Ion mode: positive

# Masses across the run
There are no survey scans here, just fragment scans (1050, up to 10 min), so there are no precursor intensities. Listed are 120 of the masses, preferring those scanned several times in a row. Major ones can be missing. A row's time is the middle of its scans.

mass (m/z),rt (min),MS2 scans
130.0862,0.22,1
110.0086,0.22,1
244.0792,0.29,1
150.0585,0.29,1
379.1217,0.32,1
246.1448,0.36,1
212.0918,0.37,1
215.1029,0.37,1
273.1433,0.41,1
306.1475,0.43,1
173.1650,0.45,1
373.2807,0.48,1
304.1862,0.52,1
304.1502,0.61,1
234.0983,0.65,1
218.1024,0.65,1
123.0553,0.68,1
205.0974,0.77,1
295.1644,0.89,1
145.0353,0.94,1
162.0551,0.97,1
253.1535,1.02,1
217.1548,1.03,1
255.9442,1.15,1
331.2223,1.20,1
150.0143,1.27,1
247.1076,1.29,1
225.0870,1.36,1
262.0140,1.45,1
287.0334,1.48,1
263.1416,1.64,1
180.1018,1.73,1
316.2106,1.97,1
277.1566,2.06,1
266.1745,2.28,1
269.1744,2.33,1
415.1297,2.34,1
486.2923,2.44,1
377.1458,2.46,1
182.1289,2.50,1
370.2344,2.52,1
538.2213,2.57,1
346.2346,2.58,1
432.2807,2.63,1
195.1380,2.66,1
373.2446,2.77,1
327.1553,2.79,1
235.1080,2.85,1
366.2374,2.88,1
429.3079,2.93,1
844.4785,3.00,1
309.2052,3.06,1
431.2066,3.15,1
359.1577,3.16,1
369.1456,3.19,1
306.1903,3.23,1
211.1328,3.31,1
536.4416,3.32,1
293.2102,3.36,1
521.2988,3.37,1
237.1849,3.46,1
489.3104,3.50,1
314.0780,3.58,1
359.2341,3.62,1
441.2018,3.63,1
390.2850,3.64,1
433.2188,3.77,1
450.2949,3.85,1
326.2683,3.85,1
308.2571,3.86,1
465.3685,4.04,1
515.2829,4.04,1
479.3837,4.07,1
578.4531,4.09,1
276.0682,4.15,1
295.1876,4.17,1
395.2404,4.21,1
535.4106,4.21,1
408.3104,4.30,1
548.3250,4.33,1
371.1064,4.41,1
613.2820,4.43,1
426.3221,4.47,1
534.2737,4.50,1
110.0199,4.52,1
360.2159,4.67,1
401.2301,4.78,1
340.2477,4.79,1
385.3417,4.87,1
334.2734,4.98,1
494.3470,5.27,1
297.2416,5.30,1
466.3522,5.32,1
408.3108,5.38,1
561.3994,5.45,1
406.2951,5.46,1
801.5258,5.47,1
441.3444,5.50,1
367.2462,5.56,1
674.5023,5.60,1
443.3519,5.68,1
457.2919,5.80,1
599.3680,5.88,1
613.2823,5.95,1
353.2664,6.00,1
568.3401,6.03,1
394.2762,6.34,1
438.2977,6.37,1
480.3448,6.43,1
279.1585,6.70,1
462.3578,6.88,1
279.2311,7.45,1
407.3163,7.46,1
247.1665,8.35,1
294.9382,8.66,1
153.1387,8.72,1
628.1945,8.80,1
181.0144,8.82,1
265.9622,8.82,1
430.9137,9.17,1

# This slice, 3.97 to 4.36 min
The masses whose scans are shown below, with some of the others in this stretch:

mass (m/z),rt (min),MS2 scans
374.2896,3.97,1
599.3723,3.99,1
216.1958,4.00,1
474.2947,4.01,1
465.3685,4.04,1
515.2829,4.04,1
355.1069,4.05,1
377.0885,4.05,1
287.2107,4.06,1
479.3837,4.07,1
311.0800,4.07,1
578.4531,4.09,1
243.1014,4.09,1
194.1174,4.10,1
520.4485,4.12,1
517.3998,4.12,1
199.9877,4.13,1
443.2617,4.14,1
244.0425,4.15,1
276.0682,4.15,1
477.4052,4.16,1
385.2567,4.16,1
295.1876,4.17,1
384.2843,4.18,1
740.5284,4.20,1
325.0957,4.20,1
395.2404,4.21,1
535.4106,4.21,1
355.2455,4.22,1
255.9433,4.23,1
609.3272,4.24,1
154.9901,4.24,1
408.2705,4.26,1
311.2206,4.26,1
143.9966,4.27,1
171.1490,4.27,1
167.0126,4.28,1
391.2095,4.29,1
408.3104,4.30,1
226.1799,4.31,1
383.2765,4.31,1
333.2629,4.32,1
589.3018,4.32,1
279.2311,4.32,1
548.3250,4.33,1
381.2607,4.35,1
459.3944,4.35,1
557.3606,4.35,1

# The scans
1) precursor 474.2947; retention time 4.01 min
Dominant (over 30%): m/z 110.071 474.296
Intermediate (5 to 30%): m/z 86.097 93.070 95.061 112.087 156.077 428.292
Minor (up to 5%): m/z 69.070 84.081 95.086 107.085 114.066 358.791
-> Ion formula C26H40N3O5+; adduct and structure open. (p = 0.97).
Peak formulas, by exact mass: 474.296: precursor; 428.292: C25H38N3O3+ loss of CH2O2; 156.077: C6H10N3O2+; 114.066: C4H8N3O+; 112.087: C5H10N3+; 110.071: C5H8N3+; 107.085: C8H11+; 95.086: C7H11+; 95.061: C5H7N2+; 93.070: C7H9+; 86.097: C5H12N+; 69.070: C5H9+

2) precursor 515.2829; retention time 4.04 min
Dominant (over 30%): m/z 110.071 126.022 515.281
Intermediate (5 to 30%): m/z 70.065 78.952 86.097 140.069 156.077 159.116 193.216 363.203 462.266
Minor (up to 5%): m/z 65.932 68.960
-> Small ions: 159.116 C12H15+, 86.097 C5H12N+, 70.065 C4H8N+.

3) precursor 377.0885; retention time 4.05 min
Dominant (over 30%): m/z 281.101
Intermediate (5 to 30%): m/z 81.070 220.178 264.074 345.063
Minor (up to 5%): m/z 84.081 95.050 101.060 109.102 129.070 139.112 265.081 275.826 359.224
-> C14H18N4NaO5S+; most likely C14H18N4O5S as [M+Na]+. No structure assigned. Another ion of the same compound would help confirm this. (p = 0.90).
Peak formulas, by exact mass: 345.063: C13H14N4NaO4S+ loss of CH4O; 281.101: C13H14N4NaO2+ loss of CH4O3S; 139.112: C9H15O+; 101.060: C5H9O2+; 81.070: C6H9+

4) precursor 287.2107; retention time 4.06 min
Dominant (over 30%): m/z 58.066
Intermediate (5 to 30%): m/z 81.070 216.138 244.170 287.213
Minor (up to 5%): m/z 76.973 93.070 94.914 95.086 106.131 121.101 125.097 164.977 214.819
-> Tentative formulas, best first: C18H27N2O+, score 0.76. Top candidate: [M+H]+ of C18H26N2O. Under C18H27N2O+: assigned product ions: 244.170 C16H22NO+, 216.138 C14H18NO+, 81.070 C6H9+, 58.066 C3H8N+.

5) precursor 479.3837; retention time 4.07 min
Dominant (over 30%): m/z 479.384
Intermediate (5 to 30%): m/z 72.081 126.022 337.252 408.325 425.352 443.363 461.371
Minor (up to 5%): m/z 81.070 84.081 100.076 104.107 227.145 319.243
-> Tentative: Putrescine-CA (C28H50N2O4, [M+H]+), CC(CCC(=O)NCCCCN)C1CCC2C3C(O)CC4CC(O)CCC4(C)C3CC(O)C12C, or a close isomer.
Peak formulas, by exact mass: 479.384: precursor; 461.371: C28H49N2O3+ loss of H2O; 443.363: C28H47N2O2+ loss of 2 H2O; 425.352: C28H45N2O+ loss of 3 H2O; 408.325: C28H42NO+; 100.076: C5H10NO+; 72.081: C4H10N+

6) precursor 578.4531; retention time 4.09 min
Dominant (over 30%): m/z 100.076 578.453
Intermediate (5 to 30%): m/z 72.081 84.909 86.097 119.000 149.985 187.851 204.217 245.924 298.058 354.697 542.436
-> C33H60N3O5+; most likely C33H59N3O5 as [M+H]+. No structure assigned. (p = 0.91). Class: Steroids and steroid derivatives. A better scan would help confirm this.
Peak formulas, by exact mass: 578.453: precursor; 100.076: C5H10NO+; 86.097: C5H12N+; 72.081: C4H10N+
Ranked candidates for C33H59N3O5 [M+H]+: N-acetyl-spermidine-CA, CC(=O)NCCCCNCCCNC(=O)CCC(C)C1CCC2C3C(O)CC4CC(O)CCC4(C)C3CC(O)C12C: 0.10; CC(=O)NCCCNCCCCNC(=O)CCC(C)C1CCC2C3C(O)CC4CC(O)CCC4(C)C3CC(O)C12C (in silico): 0.08; CC(=O)NCCCCNCCCNC(=O)CCC(C)C1CCC2C3C(O)C(O)C4CC(O)CCC4(C)C3CCC12C: 0.08; not listed: 0.74

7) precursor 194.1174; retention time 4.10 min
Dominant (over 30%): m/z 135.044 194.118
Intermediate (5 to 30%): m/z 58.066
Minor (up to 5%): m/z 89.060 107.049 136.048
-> Tentatively (4-carboxyphenyl)methyl-trimethylazanium, C[N+](C)(C)Cc1ccc(C(=O)O)cc1 (C11H16NO2, [M]+). (p = 0.58).
Peak formulas, by exact mass: 194.118: precursor; 135.044: C8H7O2+ loss of C3H9N; 107.049: C7H7O+ loss of C4H9NO; 58.066: C3H8N+ loss of C8H8O2
Ranked candidates for C11H16NO2 [M]+: (4-carboxyphenyl)methyl-trimethylazanium, C[N+](C)(C)Cc1ccc(C(=O)O)cc1: 0.58; (3-carboxyphenyl)methyl-trimethylazanium, C[N+](C)(C)Cc1cccc(C(=O)O)c1: 0.06; not listed: 0.36

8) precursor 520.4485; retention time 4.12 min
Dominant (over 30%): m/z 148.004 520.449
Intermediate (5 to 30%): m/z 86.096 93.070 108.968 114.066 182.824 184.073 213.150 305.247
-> Tentative formulas, best first: C29H63NO4P+, score 0.77. Top candidate: [M+H]+ of C29H62NO4P. Under C29H63NO4P+: fragment formulas: 184.073 C5H15NO4P+, 108.968 CH2O4P+, 93.070 C7H9+, 86.096 C5H12N+.

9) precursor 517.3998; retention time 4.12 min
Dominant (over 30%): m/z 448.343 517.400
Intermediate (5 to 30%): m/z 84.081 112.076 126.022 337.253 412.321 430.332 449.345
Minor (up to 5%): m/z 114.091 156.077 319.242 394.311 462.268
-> Small ions: 84.081 C5H10N+.

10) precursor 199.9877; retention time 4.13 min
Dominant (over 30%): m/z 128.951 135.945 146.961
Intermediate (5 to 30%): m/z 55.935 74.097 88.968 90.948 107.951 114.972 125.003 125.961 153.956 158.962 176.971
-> Likely inorganic or metal-containing ion. (p = 0.80)

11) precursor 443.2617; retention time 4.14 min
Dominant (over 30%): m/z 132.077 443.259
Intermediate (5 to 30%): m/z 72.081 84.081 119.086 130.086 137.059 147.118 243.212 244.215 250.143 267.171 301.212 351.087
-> Small ions: 119.086 C9H11+, 84.081 C5H10N+, 72.081 C4H10N+.

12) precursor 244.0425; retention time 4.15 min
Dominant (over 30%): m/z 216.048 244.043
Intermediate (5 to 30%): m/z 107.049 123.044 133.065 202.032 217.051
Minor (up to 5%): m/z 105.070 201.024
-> Ion formula probably C13H10NO2S+. (p = 0.78).
Peak formulas, by exact mass: 244.043: precursor; 216.048: C12H10NOS+ loss of CO; 202.032: C11H8NOS+ loss of C2H2O; 123.044: C7H7O2+ loss of C6H3NS; 107.049: C7H7O+ loss of C6H3NOS

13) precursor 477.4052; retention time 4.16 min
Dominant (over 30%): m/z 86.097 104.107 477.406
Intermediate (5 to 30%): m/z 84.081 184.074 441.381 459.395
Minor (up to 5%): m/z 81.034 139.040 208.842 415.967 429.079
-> Ion formula C29H53N2O3+; adduct and structure open. (p = 0.98).
Peak formulas, by exact mass: 477.406: precursor; 459.395: C29H51N2O2+ loss of H2O; 104.107: C5H14NO+; 86.097: C5H12N+; 84.081: C5H10N+

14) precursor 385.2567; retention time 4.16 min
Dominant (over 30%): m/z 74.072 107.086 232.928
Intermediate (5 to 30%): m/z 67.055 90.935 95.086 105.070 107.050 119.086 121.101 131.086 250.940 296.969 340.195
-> Small ions: 131.086 C10H11+, 121.101 C9H13+, 119.086 C9H11+, 107.086 C8H11+, 107.050 C7H7O+, 105.070 C8H9+, 95.086 C7H11+, 74.072 C2H8N3+, 67.055 C5H7+.

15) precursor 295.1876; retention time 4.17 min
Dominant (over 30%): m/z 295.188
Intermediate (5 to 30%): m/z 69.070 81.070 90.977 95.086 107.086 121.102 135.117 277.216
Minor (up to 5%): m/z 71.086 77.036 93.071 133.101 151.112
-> Small ions: 95.086 C7H11+, 93.071 C7H9+, 81.070 C6H9+, 71.086 C5H11+, 69.070 C5H9+.

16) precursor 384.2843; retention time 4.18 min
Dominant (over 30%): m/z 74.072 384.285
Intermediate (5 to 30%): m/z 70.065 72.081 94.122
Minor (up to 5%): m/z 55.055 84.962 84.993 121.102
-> Ion formula probably C20H38N3O4+. A better scan would help confirm this. (p = 0.73).
Peak formulas, by exact mass: 384.285: precursor; 121.102: C9H13+; 84.993: C3HO3+; 72.081: C4H10N+; 70.065: C4H8N+; 55.055: C4H7+

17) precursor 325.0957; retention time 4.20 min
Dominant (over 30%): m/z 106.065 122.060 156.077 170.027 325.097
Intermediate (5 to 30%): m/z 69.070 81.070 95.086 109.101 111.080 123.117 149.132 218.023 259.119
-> C13H17N4O4S+; most likely C13H16N4O4S as [M+H]+. No structure assigned. (p = 0.82). Class: Benzene and substituted derivatives. A better scan would help confirm this.
Peak formulas, by exact mass: 325.097: precursor; 259.119: C13H15N4O2+ loss of H2O2S; 218.023: C6H8N3O4S+ loss of C7H9N; 170.027: C7H8NO2S+ loss of C6H9N3O2; 156.077: C6H10N3O2+ loss of C7H7NO2S; 149.132: C11H17+ loss of C2N4O4S; 123.117: C9H15+; 122.060: C7H8NO+; 111.080: C7H11O+; 109.101: C8H13+; 106.065: C7H8N+; 95.086: C7H11+; 81.070: C6H9+; 69.070: C5H9+
Ranked candidates for C13H16N4O4S [M+H]+: CNc1ccc(S(=O)(=O)Nc2cc(OC)nc(OC)n2)cc1 (in silico): 0.12; not listed: 0.88

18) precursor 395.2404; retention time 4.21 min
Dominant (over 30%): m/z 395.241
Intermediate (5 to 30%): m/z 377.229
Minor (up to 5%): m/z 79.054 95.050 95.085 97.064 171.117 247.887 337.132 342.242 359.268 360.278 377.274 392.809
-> Ion formula probably C20H36NaO6+. (p = 0.83).
Peak formulas, by exact mass: 395.241: precursor; 377.229: C20H34NaO5+ loss of H2O; 171.117: C13H15+; 97.064: C6H9O+; 95.085: C7H11+; 95.050: C6H7O+; 79.054: C6H7+

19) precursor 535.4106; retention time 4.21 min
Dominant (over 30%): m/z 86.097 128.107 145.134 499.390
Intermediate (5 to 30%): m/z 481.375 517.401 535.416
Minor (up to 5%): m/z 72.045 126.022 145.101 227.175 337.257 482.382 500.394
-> C31H55N2O5+; most likely C31H54N2O5 as [M+H]+. No structure assigned. (p = 0.96).
Peak formulas, by exact mass: 535.416: precursor; 517.401: C31H53N2O4+ loss of H2O; 499.390: C31H51N2O3+ loss of 2 H2O; 481.375: C28H51NO5+•; 145.134: C7H17N2O+; 128.107: C7H14NO+; 86.097: C5H12N+
Ranked candidates for C31H54N2O5 [M+H]+: CC(=O)NCCCCCNC(=O)CCC(C)C1CCC2C3C(O)C(O)C4CC(O)CCC4(C)C3CCC12C (in silico): 0.20; not listed: 0.80

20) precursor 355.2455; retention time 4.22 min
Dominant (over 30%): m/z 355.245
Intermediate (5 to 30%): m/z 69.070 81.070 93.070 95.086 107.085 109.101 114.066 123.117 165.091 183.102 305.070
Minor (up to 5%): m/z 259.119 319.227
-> Small ions: 123.117 C9H15+, 114.066 C4H8N3O+, 109.101 C8H13+, 107.085 C8H11+, 95.086 C7H11+, 93.070 C7H9+, 81.070 C6H9+, 69.070 C5H9+.

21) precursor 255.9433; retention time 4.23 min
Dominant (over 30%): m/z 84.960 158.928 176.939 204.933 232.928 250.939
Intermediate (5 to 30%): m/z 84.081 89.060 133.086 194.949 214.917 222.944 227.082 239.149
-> Likely inorganic or metal-containing ion. (p = 0.80)

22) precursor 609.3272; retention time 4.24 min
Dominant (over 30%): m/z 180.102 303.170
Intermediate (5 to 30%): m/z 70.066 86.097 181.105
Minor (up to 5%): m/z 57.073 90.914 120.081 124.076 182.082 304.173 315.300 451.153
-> C33H45N4O7+; most likely C33H44N4O7 as [M+H]+. No structure assigned. (p = 0.85). Class: Tetrapyrroles and derivatives.
Peak formulas, by exact mass: 303.170: C17H23N2O3+; 180.102: C10H14NO2+; 124.076: C7H10NO+; 120.081: C8H10N+; 86.097: C5H12N+; 70.066: C4H8N+

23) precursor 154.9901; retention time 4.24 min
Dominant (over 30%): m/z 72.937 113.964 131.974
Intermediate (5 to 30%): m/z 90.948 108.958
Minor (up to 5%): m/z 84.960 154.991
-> Likely inorganic or metal-containing ion. (p = 0.80)

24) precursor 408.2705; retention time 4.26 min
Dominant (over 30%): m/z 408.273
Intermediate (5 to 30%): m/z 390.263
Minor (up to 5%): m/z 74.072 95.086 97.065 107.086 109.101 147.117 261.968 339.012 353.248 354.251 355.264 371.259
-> Small ions: 147.117 C11H15+, 109.101 C8H13+, 107.086 C8H11+, 95.086 C7H11+, 74.072 C2H8N3+.

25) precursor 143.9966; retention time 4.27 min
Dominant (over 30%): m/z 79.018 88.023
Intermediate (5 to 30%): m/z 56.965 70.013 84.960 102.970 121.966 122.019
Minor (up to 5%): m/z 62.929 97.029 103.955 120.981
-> Likely inorganic or metal-containing ion. A better scan would help confirm this. (p = 0.78)

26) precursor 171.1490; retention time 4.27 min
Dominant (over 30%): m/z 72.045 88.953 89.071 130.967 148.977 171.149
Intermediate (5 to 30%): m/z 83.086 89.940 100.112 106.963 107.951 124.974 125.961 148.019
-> C9H19N2O+; most likely C9H18N2O as [M+H]+. No structure assigned. Much of the strong signal is not assigned to this ion.

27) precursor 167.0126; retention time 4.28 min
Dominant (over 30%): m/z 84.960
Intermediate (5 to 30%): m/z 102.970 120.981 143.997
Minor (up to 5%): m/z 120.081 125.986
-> Likely inorganic or metal-containing ion. (p = 0.80)

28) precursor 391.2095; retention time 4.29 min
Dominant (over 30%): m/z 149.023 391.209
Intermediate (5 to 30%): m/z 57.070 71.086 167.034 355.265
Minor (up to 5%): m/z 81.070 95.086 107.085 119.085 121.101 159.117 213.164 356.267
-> C20H32NaO6+; most likely C20H32O6 as [M+Na]+. No structure assigned. A better scan would help confirm this. (p = 0.91).
Peak formulas, by exact mass: 391.209: precursor; 167.034: C8H7O4+; 149.023: C8H5O3+; 95.086: C7H11+; 71.086: C5H11+; 57.070: C4H9+

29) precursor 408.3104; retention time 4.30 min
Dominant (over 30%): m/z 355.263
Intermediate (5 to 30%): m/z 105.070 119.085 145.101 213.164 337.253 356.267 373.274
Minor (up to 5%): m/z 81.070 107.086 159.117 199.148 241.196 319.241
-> [M+NH4]+ of C24H38O4; a weak lead is 7alpha-hydroxy-3-oxo-5beta-cholan-24-oate, CC(CCC(=O)O)C1CCC2C3C(O)CC4CC(=O)CCC4(C)C3CCC12C or something close to it. (p = 0.69). Class: Steroids and steroid derivatives.
Peak formulas, by exact mass: 373.274: C24H37O3+ loss of H2O + NH3; 355.263: C24H35O2+ loss of 2 H2O + NH3; 337.253: C24H33O+; 319.241: C24H31+; 213.164: C16H21+; 199.148: C15H19+; 159.117: C12H15+; 145.101: C11H13+; 119.085: C9H11+; 107.086: C8H11+; 105.070: C8H9+; 81.070: C6H9+

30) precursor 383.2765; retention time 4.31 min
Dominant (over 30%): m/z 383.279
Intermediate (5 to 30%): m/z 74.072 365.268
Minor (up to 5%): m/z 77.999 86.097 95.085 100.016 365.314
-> Small ions: 95.085 C7H11+, 86.097 C5H12N+, 74.072 C2H8N3+.

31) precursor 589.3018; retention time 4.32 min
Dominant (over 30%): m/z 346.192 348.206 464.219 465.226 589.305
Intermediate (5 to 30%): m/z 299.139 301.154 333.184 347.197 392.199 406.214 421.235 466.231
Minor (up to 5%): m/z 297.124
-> C33H41N4O6+; most likely C33H40N4O6 as [M+H]+. No structure assigned. (p = 0.83).
Peak formulas, by exact mass: 589.305: precursor; 465.226: C28H33O6+ loss of C5H8N4; 464.219: C26H30N3O5+ loss of C7H11NO; 348.206: C22H26N3O+; 346.192: C22H24N3O+; 333.184: C23H25O2+; 301.154: C17H21N2O3+; 299.139: C17H19N2O3+; 297.124: C17H17N2O3+
Ranked candidates for C33H40N4O6 [M+H]+: CC=C1C(=CC2=NC(=Cc3[nH]c(CC4NC(=O)C(CC)=C4C)c(C)c3CCC(=O)O)C(CCC(=O)O)=C2C)NC(=O)C1C (in silico): 0.10; not listed: 0.90

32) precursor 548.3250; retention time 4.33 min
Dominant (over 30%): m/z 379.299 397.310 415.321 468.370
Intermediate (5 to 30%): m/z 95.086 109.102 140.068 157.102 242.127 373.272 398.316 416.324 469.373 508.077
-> Ion formula C27H50NO8S+; adduct and structure open.

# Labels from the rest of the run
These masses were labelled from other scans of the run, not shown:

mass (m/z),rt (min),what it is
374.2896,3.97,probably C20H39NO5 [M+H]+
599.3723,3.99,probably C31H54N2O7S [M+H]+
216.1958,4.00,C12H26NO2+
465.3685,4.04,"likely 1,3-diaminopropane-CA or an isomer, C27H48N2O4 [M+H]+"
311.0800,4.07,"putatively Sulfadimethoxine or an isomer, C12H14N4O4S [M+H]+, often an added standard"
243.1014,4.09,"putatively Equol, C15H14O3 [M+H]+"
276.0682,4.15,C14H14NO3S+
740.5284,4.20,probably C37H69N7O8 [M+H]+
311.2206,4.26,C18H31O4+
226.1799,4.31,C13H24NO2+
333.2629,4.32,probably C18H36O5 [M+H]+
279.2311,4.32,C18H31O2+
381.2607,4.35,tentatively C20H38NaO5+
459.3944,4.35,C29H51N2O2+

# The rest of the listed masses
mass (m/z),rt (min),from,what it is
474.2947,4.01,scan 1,C26H40N3O5+
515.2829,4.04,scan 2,unlabelled
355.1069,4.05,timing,probably [M+H]+ of the molecule that gives 377.0885 (C14H18N4O5S)
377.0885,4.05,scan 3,probably C14H18N4O5S [M+Na]+
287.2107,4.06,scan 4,unlabelled
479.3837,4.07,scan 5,"tentatively Putrescine-CA or an isomer, C28H50N2O4 [M+H]+"
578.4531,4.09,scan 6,probably C33H59N3O5 [M+H]+
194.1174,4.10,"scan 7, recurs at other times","tentatively (4-carboxyphenyl)methyl-trimethylazanium, C11H16NO2 [M]+, usually a lab contaminant (perhaps background, or a peak's tail)"
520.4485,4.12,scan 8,unlabelled
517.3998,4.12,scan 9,unlabelled
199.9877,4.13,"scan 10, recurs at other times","probably an inorganic or metal-containing ion (perhaps background, or a peak's tail)"
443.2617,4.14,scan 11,unlabelled
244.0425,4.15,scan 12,tentatively C13H10NO2S+
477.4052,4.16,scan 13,C29H53N2O3+
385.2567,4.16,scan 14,unlabelled
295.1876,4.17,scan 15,unlabelled
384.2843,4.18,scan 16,tentatively C20H38N3O4+
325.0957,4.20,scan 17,probably C13H16N4O4S [M+H]+
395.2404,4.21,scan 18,tentatively C20H36NaO6+
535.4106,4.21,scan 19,probably C31H54N2O5 [M+H]+
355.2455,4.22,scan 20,unlabelled
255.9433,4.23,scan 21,probably an inorganic or metal-containing ion
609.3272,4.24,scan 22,probably C33H44N4O7 [M+H]+
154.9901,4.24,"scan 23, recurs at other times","probably an inorganic or metal-containing ion (perhaps background, or a peak's tail)"
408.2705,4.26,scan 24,unlabelled
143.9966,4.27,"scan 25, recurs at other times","probably an inorganic or metal-containing ion (perhaps background, or a peak's tail)"
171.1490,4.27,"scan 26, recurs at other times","probably C9H18N2O [M+H]+ (the spectrum may be mixed) (perhaps background, or a peak's tail)"
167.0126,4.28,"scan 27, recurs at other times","probably an inorganic or metal-containing ion (perhaps background, or a peak's tail)"
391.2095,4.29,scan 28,probably C20H32O6 [M+Na]+
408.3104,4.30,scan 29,"tentatively 7alpha-hydroxy-3-oxo-5beta-cholan-24-oate or an isomer, C24H38O4 [M+NH4]+"
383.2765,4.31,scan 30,unlabelled
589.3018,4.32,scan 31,probably C33H40N4O6 [M+H]+
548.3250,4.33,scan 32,probably C27H50NO8S+
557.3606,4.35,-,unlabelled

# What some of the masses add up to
- At 4.05 min, 2 masses probably come from one molecule, C14H18N4O5S: 377.0885 [M+Na]+ and 355.1069 [M+H]+.